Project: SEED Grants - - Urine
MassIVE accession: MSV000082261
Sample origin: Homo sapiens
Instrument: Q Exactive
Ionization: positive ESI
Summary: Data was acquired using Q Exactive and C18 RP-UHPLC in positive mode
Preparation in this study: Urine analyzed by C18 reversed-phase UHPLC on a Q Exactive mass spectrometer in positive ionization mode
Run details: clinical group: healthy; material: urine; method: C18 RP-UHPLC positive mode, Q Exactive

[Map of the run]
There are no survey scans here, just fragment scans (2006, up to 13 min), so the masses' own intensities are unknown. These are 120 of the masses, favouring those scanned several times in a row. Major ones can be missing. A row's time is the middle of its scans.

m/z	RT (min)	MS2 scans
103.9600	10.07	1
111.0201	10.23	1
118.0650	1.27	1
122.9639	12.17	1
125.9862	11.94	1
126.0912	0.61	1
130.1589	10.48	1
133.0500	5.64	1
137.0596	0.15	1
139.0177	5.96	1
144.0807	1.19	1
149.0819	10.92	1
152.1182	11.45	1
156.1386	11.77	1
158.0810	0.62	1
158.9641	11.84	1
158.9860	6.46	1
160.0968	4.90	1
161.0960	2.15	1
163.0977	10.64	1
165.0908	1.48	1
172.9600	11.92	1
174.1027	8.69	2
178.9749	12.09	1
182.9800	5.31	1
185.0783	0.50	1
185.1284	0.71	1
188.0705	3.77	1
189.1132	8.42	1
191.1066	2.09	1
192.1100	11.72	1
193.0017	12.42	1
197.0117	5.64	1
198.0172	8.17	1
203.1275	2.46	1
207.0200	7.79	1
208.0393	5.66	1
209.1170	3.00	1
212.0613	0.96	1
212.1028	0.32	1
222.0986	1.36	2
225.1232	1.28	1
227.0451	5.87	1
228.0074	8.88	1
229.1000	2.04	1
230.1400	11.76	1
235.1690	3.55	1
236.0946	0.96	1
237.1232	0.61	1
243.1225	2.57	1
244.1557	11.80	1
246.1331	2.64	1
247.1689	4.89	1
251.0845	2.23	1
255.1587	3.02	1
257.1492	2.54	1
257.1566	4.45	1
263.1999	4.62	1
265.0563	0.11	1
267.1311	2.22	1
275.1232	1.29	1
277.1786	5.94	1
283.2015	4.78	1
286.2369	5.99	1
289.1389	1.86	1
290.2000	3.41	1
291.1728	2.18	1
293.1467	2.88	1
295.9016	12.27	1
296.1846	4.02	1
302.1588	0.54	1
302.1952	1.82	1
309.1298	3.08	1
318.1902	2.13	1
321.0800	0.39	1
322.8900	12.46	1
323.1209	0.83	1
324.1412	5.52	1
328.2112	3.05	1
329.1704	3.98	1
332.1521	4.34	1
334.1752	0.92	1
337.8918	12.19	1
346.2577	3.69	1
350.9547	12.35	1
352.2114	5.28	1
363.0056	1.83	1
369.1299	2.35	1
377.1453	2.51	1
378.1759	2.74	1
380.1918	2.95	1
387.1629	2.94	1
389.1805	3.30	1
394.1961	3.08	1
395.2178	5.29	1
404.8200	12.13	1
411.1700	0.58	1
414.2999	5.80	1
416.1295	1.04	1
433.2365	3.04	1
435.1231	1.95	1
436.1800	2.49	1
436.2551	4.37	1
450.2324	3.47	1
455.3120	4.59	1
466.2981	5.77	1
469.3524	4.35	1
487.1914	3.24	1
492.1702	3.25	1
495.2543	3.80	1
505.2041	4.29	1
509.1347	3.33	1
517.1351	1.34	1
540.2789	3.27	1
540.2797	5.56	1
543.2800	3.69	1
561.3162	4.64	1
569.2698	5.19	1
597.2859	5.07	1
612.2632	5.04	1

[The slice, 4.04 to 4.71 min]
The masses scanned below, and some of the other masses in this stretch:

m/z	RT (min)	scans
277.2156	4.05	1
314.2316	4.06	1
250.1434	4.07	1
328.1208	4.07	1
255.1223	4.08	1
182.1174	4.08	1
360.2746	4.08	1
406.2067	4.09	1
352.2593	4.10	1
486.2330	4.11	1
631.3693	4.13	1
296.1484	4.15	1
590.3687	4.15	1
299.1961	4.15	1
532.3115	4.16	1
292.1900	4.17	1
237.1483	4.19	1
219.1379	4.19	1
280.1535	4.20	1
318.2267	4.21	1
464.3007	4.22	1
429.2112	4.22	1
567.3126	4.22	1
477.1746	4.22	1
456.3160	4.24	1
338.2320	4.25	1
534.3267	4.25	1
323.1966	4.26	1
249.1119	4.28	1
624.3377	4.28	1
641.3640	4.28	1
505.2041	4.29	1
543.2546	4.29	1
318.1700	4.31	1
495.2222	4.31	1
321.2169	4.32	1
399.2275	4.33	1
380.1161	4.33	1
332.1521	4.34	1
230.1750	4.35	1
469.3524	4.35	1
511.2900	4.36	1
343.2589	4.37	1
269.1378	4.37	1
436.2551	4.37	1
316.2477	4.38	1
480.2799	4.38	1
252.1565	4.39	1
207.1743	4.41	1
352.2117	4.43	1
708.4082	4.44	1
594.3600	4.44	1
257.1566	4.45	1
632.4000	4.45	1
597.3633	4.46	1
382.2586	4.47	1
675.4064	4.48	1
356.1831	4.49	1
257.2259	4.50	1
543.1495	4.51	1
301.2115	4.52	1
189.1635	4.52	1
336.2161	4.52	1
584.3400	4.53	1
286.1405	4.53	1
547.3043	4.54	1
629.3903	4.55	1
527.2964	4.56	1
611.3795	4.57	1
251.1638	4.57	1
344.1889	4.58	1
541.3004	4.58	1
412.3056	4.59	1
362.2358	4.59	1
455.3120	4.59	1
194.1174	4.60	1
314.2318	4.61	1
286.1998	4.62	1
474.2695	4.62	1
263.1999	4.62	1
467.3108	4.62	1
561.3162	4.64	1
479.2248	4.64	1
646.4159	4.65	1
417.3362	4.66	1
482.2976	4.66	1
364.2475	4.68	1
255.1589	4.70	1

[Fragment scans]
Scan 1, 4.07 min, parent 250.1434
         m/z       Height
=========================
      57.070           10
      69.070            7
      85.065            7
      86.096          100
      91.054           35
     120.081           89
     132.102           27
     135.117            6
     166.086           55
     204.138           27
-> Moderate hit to 2-pentanamido-3-phenylpropanoic acid, C(CCC)C(=O)NC(Cc1ccccc1)C(=O)O; C14H19NO3 as [M+H]+. The formula is firmer than the structure.
Peaks:
  204.138 C13H18NO+ (CH2O2 lost)
  166.086 C9H12NO2+ (C5H8O lost)
  135.117 C10H15+ (C4H5NO3 lost)
  132.102 C6H14NO2+ (C8H6O lost)
  120.081 C8H10N+ (C6H10O3 lost)
  91.054 C7H7+ (C7H13NO3 lost)
  86.096 C5H12N+ (C9H8O3 lost)
  85.065 C5H9O+ (C9H11NO2 lost)
  69.070 C5H9+ (C9H11NO3 lost)
  57.070 C4H9+ (C10H11NO3 lost)

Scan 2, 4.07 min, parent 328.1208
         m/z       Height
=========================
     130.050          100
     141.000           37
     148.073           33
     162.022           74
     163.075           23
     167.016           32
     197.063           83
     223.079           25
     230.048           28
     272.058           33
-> Ion C15H22NO5S+, likely [M+H]+ of C15H21NO5S; structure open. Class: Carboxylic acids and derivatives.
Possible structures for C15H21NO5S [M+H]+ (probability):
  0.09 CC(=O)NC(CSc1cc(O)c(C(C)(C)C)cc1O)C(=O)O (in silico)
  0.03 CC(=O)NC(CSc1c(O)ccc(O)c1C(C)(C)C)C(=O)O (in silico)
  0.88 something else
Peaks:
  272.058 C11H14NO5S+ (C4H8 lost)
  230.048 C9H12NO4S+ (C6H10O lost)
  223.079 C12H15O2S+ (C3H7NO3 lost)
  197.063 C10H13O2S+ (C5H9NO3 lost)
  167.016 C8H7O2S+ (C7H15NO3 lost)
  163.075 C10H11O2+ (C5H11NO3S lost)
  162.022 C5H8NO3S+ (C10H14O2 lost)
  141.000 C6H5O2S+ (C9H17NO3 lost)
  130.050 C5H8NO3+ (C10H14O2S lost)

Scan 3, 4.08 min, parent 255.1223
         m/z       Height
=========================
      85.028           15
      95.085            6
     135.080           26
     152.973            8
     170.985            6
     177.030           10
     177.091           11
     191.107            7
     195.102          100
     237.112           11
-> Ion C13H19O5+, likely [M+H]+ of C13H18O5; structure open.
Possible structures for C13H18O5 [M+H]+ (probability):
  0.35 3,4-dimethyl-5-carboxyethyl-2-furanbutanoic acid, Cc1c(CCCC(=O)O)oc(CCC(=O)O)c1C
  0.10 4-methyl-5-carboxyethyl-2-furanpentanoic acid, Cc1cc(CCCCC(=O)O)oc1CCC(=O)O
  0.55 something else
Peaks:
  237.112 C13H17O4+ (H2O lost)
  195.102 C11H15O3+ (C2H4O2 lost)
  191.107 C12H15O2+ (CH2O2 + H2O lost)
  177.091 C11H13O2+ (C2H6O3 lost)
  135.080 C9H11O+ (C4H8O4 lost)
  95.085 C7H11+ (C6H8O5 lost)
  85.028 C4H5O2+ (C9H14O3 lost)

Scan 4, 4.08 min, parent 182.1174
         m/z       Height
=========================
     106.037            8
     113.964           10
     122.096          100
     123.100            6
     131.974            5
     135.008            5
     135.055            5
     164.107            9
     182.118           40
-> Ion C10H16NO2+, likely [M+H]+ of C10H15NO2; structure open.
Possible structures for C10H15NO2 [M+H]+ (probability):
  0.13 3-(2,4,5-trimethyl-1H-pyrrol-3-yl)propanoic acid, Cc1[nH]c(C)c(CCC(=O)O)c1C
  0.06 3-(3,4,5-trimethyl-1H-pyrrol-2-yl)propanoic acid, Cc1[nH]c(CCC(=O)O)c(C)c1C
  0.81 something else
Peaks:
  182.118 C10H16NO2+ precursor
  164.107 C10H14NO+ (H2O lost)
  122.096 C8H12N+ (C2H4O2 lost)

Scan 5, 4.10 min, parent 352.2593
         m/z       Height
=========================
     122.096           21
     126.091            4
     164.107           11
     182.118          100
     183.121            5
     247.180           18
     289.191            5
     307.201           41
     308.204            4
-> Tentative composition C19H34N3O3+.
Peaks:
  307.201 C17H27N2O3+ (C2H7N lost)
  289.191 C17H25N2O2+
  247.180 C15H23N2O+ (C4H11NO2 lost)
  182.118 C10H16NO2+ (C9H18N2O lost)
  164.107 C10H14NO+ (C9H20N2O2 lost)
  126.091 C7H12NO+
  122.096 C8H12N+

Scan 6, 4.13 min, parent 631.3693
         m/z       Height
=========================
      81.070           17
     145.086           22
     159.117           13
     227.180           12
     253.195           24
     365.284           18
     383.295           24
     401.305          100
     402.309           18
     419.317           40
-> Ion C32H55O12+, likely [M+H]+ of C32H54O12; structure open.
Peaks:
  419.317 C26H43O4+
  401.305 C26H41O3+
  253.195 C19H25+
  227.180 C17H23+
  159.117 C12H15+
  145.086 C7H13O3+
  81.070 C6H9+

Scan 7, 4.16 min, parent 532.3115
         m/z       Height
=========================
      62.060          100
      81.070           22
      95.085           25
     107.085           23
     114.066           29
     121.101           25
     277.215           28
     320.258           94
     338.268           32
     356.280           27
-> The ion is C26H46NO10+.
Peaks:
  356.280 C20H38NO4+ (C6H8O6 lost)
  338.268 C20H36NO3+ (C6H10O7 lost)
  320.258 C20H34NO2+
  277.215 C18H29O2+
  121.101 C9H13+
  107.085 C8H11+
  95.085 C7H11+
  81.070 C6H9+
  62.060 C2H8NO+

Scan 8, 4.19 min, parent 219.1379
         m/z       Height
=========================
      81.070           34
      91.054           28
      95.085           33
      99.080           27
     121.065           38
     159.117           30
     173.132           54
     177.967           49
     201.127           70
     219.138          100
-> The ion is C14H19O2+.
Peaks:
  219.138 C14H19O2+ precursor
  201.127 C14H17O+ (H2O lost)
  173.132 C13H17+ (CH2O2 lost)
  159.117 C12H15+ (C2H4O2 lost)
  121.065 C8H9O+ (C6H10O lost)
  99.080 C6H11O+ (C8H8O lost)
  95.085 C7H11+ (C7H8O2 lost)
  91.054 C7H7+ (C7H12O2 lost)
  81.070 C6H9+ (C8H10O2 lost)

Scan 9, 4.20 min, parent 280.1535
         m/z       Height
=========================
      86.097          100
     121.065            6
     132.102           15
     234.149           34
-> The ion is C15H22NO4+. Class: Carboxylic acids and derivatives.
Peaks:
  234.149 C14H20NO2+ (CH2O2 lost)
  132.102 C6H14NO2+ (C9H8O2 lost)
  121.065 C8H9O+ (C7H13NO3 lost)
  86.097 C5H12N+ (C10H10O4 lost)

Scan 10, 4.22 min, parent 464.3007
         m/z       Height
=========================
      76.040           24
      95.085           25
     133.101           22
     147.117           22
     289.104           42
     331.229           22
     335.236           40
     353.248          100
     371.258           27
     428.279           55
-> Ion C26H42NO6+, likely [M+H]+ of C26H41NO6; structure open. Class: Steroids and steroid derivatives.
Peaks:
  428.279 C26H38NO4+ (2 H2O lost)
  371.258 C24H35O3+ (C2H7NO3 lost)
  353.248 C24H33O2+
  335.236 C24H31O+
  331.229 C24H29N+•
  147.117 C11H15+
  133.101 C10H13+
  95.085 C7H11+
  76.040 C2H6NO2+

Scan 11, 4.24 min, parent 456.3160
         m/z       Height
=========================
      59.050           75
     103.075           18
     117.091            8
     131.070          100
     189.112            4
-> Ion C21H46NO9+, likely [M+NH4]+ of C21H42O9; structure open. Class: Organooxygen compounds.
Possible structures for C21H42O9 [M+NH4]+ (probability):
  0.15 CC(O)COC(C)COC(C)COC(C)COC(C)COC(C)COC(C)C(=O)O (in silico)
  0.05 CC(O)COC(C)COC(C)COC(C)COC(C)COC(C)COCCC(=O)O
  0.80 something else
Peaks:
  189.112 C9H17O4+
  131.070 C6H11O3+
  117.091 C6H13O2+
  103.075 C5H11O2+
  59.050 C3H7O+

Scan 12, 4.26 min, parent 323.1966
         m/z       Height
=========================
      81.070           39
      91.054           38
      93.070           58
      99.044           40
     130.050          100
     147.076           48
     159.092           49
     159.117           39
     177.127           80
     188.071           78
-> Ion C17H27N2O4+, likely [M+H]+ of C17H26N2O4; structure open.
Peaks:
  177.127 C12H17O+ (C5H10N2O3 lost)
  159.117 C12H15+ (C5H12N2O4 lost)
  159.092 C10H11N2+ (C7H16O4 lost)
  147.076 C5H11N2O3+ (C12H16O lost)
  130.050 C5H8NO3+ (C12H19NO lost)
  99.044 C5H7O2+
  93.070 C7H9+
  91.054 C7H7+
  81.070 C6H9+

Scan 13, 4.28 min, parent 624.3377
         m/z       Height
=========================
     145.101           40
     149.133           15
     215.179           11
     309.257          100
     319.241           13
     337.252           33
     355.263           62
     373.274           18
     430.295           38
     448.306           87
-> Ion C32H50NO11+, likely [M+H]+ of C32H49NO11; structure open. Class: Steroids and steroid derivatives.
Peaks:
  448.306 C26H42NO5+ (C6H8O6 lost)
  430.295 C26H40NO4+ (C6H10O7 lost)
  373.274 C24H37O3+
  355.263 C24H35O2+
  337.252 C24H33O+
  319.241 C24H31+
  309.257 C23H33+
  215.179 C16H23+
  149.133 C11H17+
  145.101 C11H13+

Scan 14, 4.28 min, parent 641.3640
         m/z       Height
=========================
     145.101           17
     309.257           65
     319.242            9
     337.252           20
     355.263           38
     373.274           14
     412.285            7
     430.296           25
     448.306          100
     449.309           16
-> Appears at about the same time as scan 13, and together they fit one molecule, C32H49NO11, as [M+H]+ there and [M+NH4]+ here. That would make the ion C32H53N2O11+.
Possible structures for C32H49NO11 [M+NH4]+ (probability):
  0.08 CC(CCC(=O)NCC(=O)O)C1CCC2C3CCC4CC(OC(=O)C(O)C(O)C(O)C(O)C=O)CCC4(C)C3CC(=O)C12C (in silico)
  0.06 CC(CCC(=O)NCC(=O)O)C1CCC2C3CCC4CC(OC5OC(C(=O)O)C(O)C(O)C5O)CCC4(C)C3CC(=O)C12C (in silico)
  0.86 something else
Peaks:
  448.306 C26H42NO5+ (C6H11NO6 lost)
  430.296 C26H40NO4+
  412.285 C26H38NO3+
  373.274 C24H37O3+
  355.263 C24H35O2+
  337.252 C24H33O+
  319.242 C24H31+
  309.257 C23H33+
  145.101 C11H13+

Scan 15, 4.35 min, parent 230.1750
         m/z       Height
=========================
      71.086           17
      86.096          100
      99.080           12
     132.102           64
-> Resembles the [M+H]+ spectrum of Leu-C7:0 (CCCCCCC(=O)NC(CC(C)C)C(=O)O, m/z 244.1907); the precursor differs by -CH2. So [M+H]+ of C12H23NO3. Likely change: one CH2 fewer (demethylated form or lower homolog).
Peaks:
  132.102 C6H14NO2+ (C6H10O lost)
  99.080 C6H11O+ (C6H13NO2 lost)
  86.096 C5H12N+ (C7H12O3 lost)
  71.086 C5H11+ (C7H13NO3 lost)

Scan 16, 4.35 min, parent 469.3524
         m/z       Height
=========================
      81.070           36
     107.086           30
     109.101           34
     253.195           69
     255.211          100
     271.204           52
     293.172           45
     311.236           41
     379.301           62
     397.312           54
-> Ion C27H49O6+, likely [M+H]+ of C27H48O6; structure open. Class: Steroids and steroid derivatives.
Peaks:
  397.312 C27H41O2+
  379.301 C27H39O+
  255.211 C19H27+
  253.195 C19H25+
  109.101 C8H13+
  107.086 C8H11+
  81.070 C6H9+

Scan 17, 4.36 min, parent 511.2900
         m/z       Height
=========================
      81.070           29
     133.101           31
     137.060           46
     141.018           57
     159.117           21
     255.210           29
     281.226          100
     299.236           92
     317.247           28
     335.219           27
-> Ion C27H43O9+, likely [M+H]+ of C27H42O9; structure open. Class: Steroids and steroid derivatives.
Peaks:
  317.247 C21H33O2+ (C6H10O7 lost)
  299.236 C21H31O+
  281.226 C21H29+
  255.210 C19H27+
  159.117 C12H15+
  141.018 C6H5O4+
  137.060 C8H9O2+
  133.101 C10H13+
  81.070 C6H9+

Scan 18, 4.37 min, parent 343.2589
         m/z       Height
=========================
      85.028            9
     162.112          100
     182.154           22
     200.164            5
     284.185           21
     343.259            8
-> Tentative composition C18H35N2O4+.
Peaks:
  343.259 C18H35N2O4+ precursor
  284.185 C15H26NO4+ (C3H9N lost)
  200.164 C11H22NO2+ (C7H13NO2 lost)
  182.154 C11H20NO+ (C7H15NO3 lost)
  162.112 C7H16NO3+ (C11H19NO lost)
  85.028 C4H5O2+

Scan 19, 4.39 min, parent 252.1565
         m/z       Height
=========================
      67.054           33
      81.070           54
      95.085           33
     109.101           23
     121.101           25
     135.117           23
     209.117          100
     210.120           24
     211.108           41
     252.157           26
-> Elutes with scan 15, and the two masses fit one molecule, C12H23NO3, as [M+H]+ there and [M+Na]+ here. So this ion is probably C12H23NNaO3+.
Peaks:
  252.157 C12H23NNaO3+ precursor
  135.117 C10H15+
  121.101 C9H13+
  109.101 C8H13+ (C4H10NNaO3 lost)
  95.085 C7H11+ (C5H12NNaO3 lost)
  81.070 C6H9+ (C6H14NNaO3 lost)
  67.054 C5H7+ (C7H16NNaO3 lost)

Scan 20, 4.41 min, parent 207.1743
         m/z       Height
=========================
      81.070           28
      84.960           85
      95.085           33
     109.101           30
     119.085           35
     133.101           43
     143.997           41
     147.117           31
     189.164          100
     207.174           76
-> The ion is C14H23O+. Possibly formed in the source.
Peaks:
  207.174 C14H23O+ precursor
  189.164 C14H21+ (H2O lost)
  147.117 C11H15+ (C3H8O lost)
  133.101 C10H13+ (C4H10O lost)
  119.085 C9H11+ (C5H12O lost)
  109.101 C8H13+ (C6H10O lost)
  95.085 C7H11+ (C7H12O lost)
  81.070 C6H9+ (C8H14O lost)

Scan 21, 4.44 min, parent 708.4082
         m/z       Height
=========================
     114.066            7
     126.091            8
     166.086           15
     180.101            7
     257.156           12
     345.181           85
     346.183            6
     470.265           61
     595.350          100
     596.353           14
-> By mass alone: 126.091 C7H12NO+, 114.066 C4H8N3O+. No confident formula. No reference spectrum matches.

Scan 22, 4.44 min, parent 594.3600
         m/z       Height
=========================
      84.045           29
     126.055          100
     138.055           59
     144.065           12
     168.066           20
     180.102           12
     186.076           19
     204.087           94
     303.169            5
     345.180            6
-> Tentatively CC(=O)NC1C(OC2C=C3CC(O)CCC3(C)C3CCC4(C)C(C(C)CCC(=O)O)CCC4C23)OC(CO)C(O)C1O or a related isomer (C32H51NO9, [M+H]+). Class: Steroids and steroid derivatives.
Possible structures (probability):
  0.34 CC(=O)NC1C(OC2C=C3CC(O)CCC3(C)C3CCC4(C)C(C(C)CCC(=O)O)CCC4C23)OC(CO)C(O)C1O as [M+H]+
  0.08 CC(=O)NC1C(OC2CCC3(C)C(C2)C(O)C(O)C2C4CCC(C(C)CCC(=O)O)C4(C)CCC23)OC(CO)C(O)C1O as [M+H-H2O]+
  0.58 something else
Peaks:
  204.087 C8H14NO5+
  186.076 C8H12NO4+
  180.102 C10H14NO2+
  168.066 C8H10NO3+
  144.065 C6H10NO3+
  138.055 C7H8NO2+
  126.055 C6H8NO2+
  84.045 C4H6NO+

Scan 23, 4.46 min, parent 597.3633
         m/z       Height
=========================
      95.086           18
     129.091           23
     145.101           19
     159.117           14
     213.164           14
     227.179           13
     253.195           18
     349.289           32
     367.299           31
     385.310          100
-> The ion is C32H53O10+. Class: Steroids and steroid derivatives.
Peaks:
  385.310 C26H41O2+
  367.299 C26H39O+
  253.195 C19H25+
  227.179 C17H23+
  213.164 C16H21+
  159.117 C12H15+
  145.101 C11H13+
  129.091 C7H13O2+
  95.086 C7H11+

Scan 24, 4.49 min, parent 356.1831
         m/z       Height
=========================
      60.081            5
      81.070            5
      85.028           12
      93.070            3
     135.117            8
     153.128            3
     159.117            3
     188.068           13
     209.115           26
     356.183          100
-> Ion C19H27NNaO4+, likely [M+Na]+ of C19H27NO4; structure open. Class: Carboxylic acids and derivatives. This ion alone may not settle the call.
Peaks:
  356.183 C19H27NNaO4+ precursor
  209.115 C10H18NaO3+ (C9H9NO lost)
  188.068 C9H11NNaO2+ (C10H16O2 lost)
  159.117 C12H15+ (C7H12NNaO4 lost)
  153.128 C10H17O+
  135.117 C10H15+
  93.070 C7H9+
  85.028 C4H5O2+
  81.070 C6H9+
  60.081 C3H10N+

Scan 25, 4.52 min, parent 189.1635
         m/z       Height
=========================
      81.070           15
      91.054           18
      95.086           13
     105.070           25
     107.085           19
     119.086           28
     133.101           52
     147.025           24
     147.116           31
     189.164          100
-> The ion is C14H21+.
Peaks:
  189.164 C14H21+ precursor
  147.116 C11H15+ (C3H6 lost)
  133.101 C10H13+ (C4H8 lost)
  119.086 C9H11+ (C5H10 lost)
  107.085 C8H11+ (C6H10 lost)
  105.070 C8H9+ (C6H12 lost)
  95.086 C7H11+ (C7H10 lost)
  91.054 C7H7+ (C7H14 lost)
  81.070 C6H9+ (C8H12 lost)

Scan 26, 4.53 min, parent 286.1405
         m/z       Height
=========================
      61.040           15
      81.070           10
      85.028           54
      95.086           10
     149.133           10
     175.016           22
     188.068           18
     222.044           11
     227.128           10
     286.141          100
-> Tentative composition C15H21NNaO3+.
Peaks:
  286.141 C15H21NNaO3+ precursor
  227.128 C13H18NNaO+•
  188.068 C9H11NNaO2+ (C6H10O lost)
  149.133 C11H17+ (C4H4NNaO3 lost)
  95.086 C7H11+ (C8H10NNaO3 lost)
  85.028 C4H5O2+
  81.070 C6H9+

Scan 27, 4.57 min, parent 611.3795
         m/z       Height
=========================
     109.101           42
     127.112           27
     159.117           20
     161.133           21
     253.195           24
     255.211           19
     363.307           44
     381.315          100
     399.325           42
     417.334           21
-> The ion is C33H55O10+. Class: Steroids and steroid derivatives.
Peaks:
  417.334 C27H45O3+ (C6H10O7 lost)
  399.325 C27H43O2+
  381.315 C27H41O+
  255.211 C19H27+
  253.195 C19H25+
  161.133 C12H17+
  159.117 C12H15+
  127.112 C8H15O+
  109.101 C8H13+

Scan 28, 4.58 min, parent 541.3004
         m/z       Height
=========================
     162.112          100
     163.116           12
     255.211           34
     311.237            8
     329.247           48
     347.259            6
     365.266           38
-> The ion is C28H45O10+.

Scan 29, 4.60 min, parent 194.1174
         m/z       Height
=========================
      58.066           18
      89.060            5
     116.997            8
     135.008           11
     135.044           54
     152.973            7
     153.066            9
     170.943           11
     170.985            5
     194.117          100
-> The ion is C11H16NO2+.
Peaks:
  194.117 C11H16NO2+ precursor
  135.044 C8H7O2+ (C3H9N lost)
  58.066 C3H8N+ (C8H8O2 lost)

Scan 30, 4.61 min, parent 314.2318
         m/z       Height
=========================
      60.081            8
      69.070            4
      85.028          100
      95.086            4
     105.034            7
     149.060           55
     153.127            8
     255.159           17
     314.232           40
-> Fragments are those of a acylcarnitine. Mass fits CAR 10:1, C17H31NO4, as [M+H]+.
Peaks:
  314.232 C17H32NO4+ precursor
  255.159 C14H23O4+ (C3H9N lost)
  153.127 C10H17O+ (C7H15NO3 lost)
  149.060 C9H9O2+
  105.034 C7H5O+
  95.086 C7H11+
  85.028 C4H5O2+
  69.070 C5H9+
  60.081 C3H10N+

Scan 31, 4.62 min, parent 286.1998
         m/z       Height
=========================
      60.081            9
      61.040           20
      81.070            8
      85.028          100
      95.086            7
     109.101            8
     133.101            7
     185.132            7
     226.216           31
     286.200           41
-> Tentative composition C15H28NO4+.
Peaks:
  286.200 C15H28NO4+ precursor
  185.132 C14H17+
  133.101 C10H13+
  109.101 C8H13+ (C7H15NO4 lost)
  95.086 C7H11+ (C8H17NO4 lost)
  85.028 C4H5O2+
  81.070 C6H9+
  60.081 C3H10N+

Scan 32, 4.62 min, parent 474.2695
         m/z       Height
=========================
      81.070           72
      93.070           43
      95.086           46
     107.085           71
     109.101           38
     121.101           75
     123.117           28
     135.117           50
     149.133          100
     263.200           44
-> Ion C23H40NO9+, likely [M+NH4]+ of C23H36O9; structure open.
Peaks:
  263.200 C17H27O2+
  149.133 C11H17+
  135.117 C10H15+
  123.117 C9H15+
  121.101 C9H13+
  109.101 C8H13+
  107.085 C8H11+
  95.086 C7H11+
  93.070 C7H9+
  81.070 C6H9+

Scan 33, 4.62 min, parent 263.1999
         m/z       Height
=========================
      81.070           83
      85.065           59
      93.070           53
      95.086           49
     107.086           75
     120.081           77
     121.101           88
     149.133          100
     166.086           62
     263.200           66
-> Ranked ion formulas (unconfirmed): C17H27O2+ 0.87. If C17H27O2+: fragments: 149.133 C11H17+, 121.101 C9H13+, 107.086 C8H11+, 95.086 C7H11+, 93.070 C7H9+, 85.065 C5H9O+, 81.070 C6H9+. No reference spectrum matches.

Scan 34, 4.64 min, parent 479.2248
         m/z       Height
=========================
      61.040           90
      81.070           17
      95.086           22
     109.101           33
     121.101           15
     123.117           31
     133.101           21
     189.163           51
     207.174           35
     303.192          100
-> Appears at about the same time as scan 32, and together they fit one molecule, C23H36O9, as [M+NH4]+ there and [M+Na]+ here. That would make the ion C23H36NaO9+.
Peaks:
  303.192 C17H28NaO3+ (C6H8O6 lost)
  207.174 C14H23O+
  189.163 C14H21+
  133.101 C10H13+
  123.117 C9H15+
  121.101 C9H13+
  109.101 C8H13+
  95.086 C7H11+
  81.070 C6H9+

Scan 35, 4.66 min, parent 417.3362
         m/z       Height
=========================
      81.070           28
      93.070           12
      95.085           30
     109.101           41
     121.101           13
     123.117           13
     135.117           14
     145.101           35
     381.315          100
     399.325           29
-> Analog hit: Deoxycholic acid | CC(CCC(=O)O)C1CCC2C3CCC4CC(O)CCC4(C)C3CC(O)C12C | [M+H-H2O]+ | delta +42.0470 | +C3H6. That gives C27H45O3+. The scaffold is a hypothesis.
Peaks:
  399.325 C27H43O2+ (H2O lost)
  381.315 C27H41O+ (2 H2O lost)
  145.101 C11H13+
  135.117 C10H15+
  123.117 C9H15+
  121.101 C9H13+
  109.101 C8H13+
  95.085 C7H11+
  93.070 C7H9+
  81.070 C6H9+

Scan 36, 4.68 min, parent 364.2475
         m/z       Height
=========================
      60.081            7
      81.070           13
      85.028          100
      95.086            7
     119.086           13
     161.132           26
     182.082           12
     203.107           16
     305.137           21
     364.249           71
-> The ion is C21H34NO4+. Class: Fatty Acyls.
Peaks:
  364.249 C21H34NO4+ precursor
  203.107 C13H15O2+ (C8H19NO2 lost)
  182.082 C9H12NO3+ (C12H22O lost)
  161.132 C12H17+
  119.086 C9H11+
  95.086 C7H11+
  85.028 C4H5O2+
  81.070 C6H9+
  60.081 C3H10N+

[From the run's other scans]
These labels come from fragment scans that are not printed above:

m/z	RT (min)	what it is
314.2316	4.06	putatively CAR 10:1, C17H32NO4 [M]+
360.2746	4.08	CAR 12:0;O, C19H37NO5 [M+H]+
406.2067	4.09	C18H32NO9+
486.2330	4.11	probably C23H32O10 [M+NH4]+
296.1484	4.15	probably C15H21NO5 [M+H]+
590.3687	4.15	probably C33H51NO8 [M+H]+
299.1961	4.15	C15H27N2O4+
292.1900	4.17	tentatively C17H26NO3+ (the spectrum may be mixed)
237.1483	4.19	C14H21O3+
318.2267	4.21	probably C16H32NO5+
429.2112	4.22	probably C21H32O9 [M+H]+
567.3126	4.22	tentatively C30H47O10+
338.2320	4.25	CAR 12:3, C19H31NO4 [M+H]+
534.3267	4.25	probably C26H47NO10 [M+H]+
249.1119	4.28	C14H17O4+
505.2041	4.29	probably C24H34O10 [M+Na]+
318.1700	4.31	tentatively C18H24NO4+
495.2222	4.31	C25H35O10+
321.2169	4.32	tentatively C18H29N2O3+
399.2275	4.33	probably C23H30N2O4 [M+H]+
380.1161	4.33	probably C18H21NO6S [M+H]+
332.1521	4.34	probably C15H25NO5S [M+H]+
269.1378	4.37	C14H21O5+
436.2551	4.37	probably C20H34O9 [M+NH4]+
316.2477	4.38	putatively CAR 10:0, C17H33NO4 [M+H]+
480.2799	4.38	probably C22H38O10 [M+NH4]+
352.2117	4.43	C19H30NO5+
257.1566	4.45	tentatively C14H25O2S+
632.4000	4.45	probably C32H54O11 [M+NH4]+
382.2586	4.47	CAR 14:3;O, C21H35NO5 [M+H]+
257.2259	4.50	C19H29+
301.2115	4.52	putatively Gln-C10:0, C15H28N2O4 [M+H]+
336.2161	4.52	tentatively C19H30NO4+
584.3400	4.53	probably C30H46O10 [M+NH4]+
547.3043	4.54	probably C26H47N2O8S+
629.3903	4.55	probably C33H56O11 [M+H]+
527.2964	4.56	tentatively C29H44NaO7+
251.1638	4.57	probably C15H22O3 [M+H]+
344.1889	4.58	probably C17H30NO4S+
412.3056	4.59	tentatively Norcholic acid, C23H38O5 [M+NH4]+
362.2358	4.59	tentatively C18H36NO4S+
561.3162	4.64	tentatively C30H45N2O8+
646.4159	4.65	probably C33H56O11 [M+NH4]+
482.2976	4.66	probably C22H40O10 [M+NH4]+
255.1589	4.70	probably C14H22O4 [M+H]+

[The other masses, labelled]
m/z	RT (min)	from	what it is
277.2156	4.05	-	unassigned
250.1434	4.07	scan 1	tentatively 2-pentanamido-3-phenylpropanoic acid or an isomer, C14H19NO3 [M+H]+
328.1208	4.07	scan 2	probably C15H21NO5S [M+H]+
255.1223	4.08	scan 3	probably C13H18O5 [M+H]+
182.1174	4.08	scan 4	probably C10H15NO2 [M+H]+
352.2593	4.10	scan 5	tentatively C19H34N3O3+
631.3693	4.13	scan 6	probably C32H54O12 [M+H]+
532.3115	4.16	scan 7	C26H46NO10+
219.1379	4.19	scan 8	C14H19O2+
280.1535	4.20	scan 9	C15H22NO4+
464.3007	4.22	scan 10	probably C26H41NO6 [M+H]+
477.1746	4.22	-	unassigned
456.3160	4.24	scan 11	probably C21H42O9 [M+NH4]+
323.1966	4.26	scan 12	probably C17H26N2O4 [M+H]+
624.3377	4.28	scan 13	probably C32H49NO11 [M+H]+
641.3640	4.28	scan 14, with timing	probably [M+NH4]+ of the molecule that gives 624.3377 (C32H49NO11)
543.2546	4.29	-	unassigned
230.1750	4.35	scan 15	probably C12H23NO3 [M+H]+
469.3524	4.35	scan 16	probably C27H48O6 [M+H]+
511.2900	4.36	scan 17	probably C27H42O9 [M+H]+
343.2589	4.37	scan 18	tentatively C18H35N2O4+
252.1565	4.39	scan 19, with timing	probably [M+Na]+ of the molecule that gives 230.1750 (C12H23NO3)
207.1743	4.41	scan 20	C14H23O+
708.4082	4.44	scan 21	unassigned
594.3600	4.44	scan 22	tentatively CC(=O)NC1C(OC2C=C3CC(O)CCC3(C)C3CCC4(C)C(C(C)CCC(=O)O)CCC4C23)OC(CO)C(O)C1O or an isomer, C32H51NO9 [M+H]+
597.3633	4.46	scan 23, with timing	probably [M+H-H2O]+ of the molecule that gives 632.4000 (C32H54O11)
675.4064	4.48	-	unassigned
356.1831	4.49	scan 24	probably C19H27NO4 [M+Na]+
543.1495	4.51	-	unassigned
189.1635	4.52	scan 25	C14H21+
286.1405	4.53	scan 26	tentatively C15H21NNaO3+
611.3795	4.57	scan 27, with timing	probably [M+H-H2O]+ of the molecule that gives 629.3903 (C33H56O11)
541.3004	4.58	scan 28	probably C28H45O10+
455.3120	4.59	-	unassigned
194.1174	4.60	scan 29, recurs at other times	C11H16NO2+ (perhaps background, or a peak's tail)
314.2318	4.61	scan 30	CAR 10:1, C17H31NO4 [M+H]+
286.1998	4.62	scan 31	tentatively C15H28NO4+
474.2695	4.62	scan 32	probably C23H36O9 [M+NH4]+
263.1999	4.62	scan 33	unassigned
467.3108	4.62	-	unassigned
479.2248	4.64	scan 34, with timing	probably [M+Na]+ of the molecule that gives 474.2695 (C23H36O9)
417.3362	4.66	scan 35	C27H45O3+
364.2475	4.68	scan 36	C21H34NO4+

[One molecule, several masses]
- At 4.28 min, 2 masses probably come from one molecule, C32H49NO11: 624.3377 [M+H]+ and 641.3640 [M+NH4]+.
- At 4.35 min, 2 masses probably come from one molecule, C12H23NO3: 230.1750 [M+H]+ and 252.1565 [M+Na]+.
- At 4.45 min, 2 masses probably come from one molecule, C32H54O11: 632.4000 [M+NH4]+ and 597.3633 [M+H-H2O]+.
- At 4.55 min, 2 masses probably come from one molecule, C33H56O11: 629.3903 [M+H]+ and 611.3795 [M+H-H2O]+.
- At 4.62 min, 2 masses probably come from one molecule, C23H36O9: 474.2695 [M+NH4]+ and 479.2248 [M+Na]+.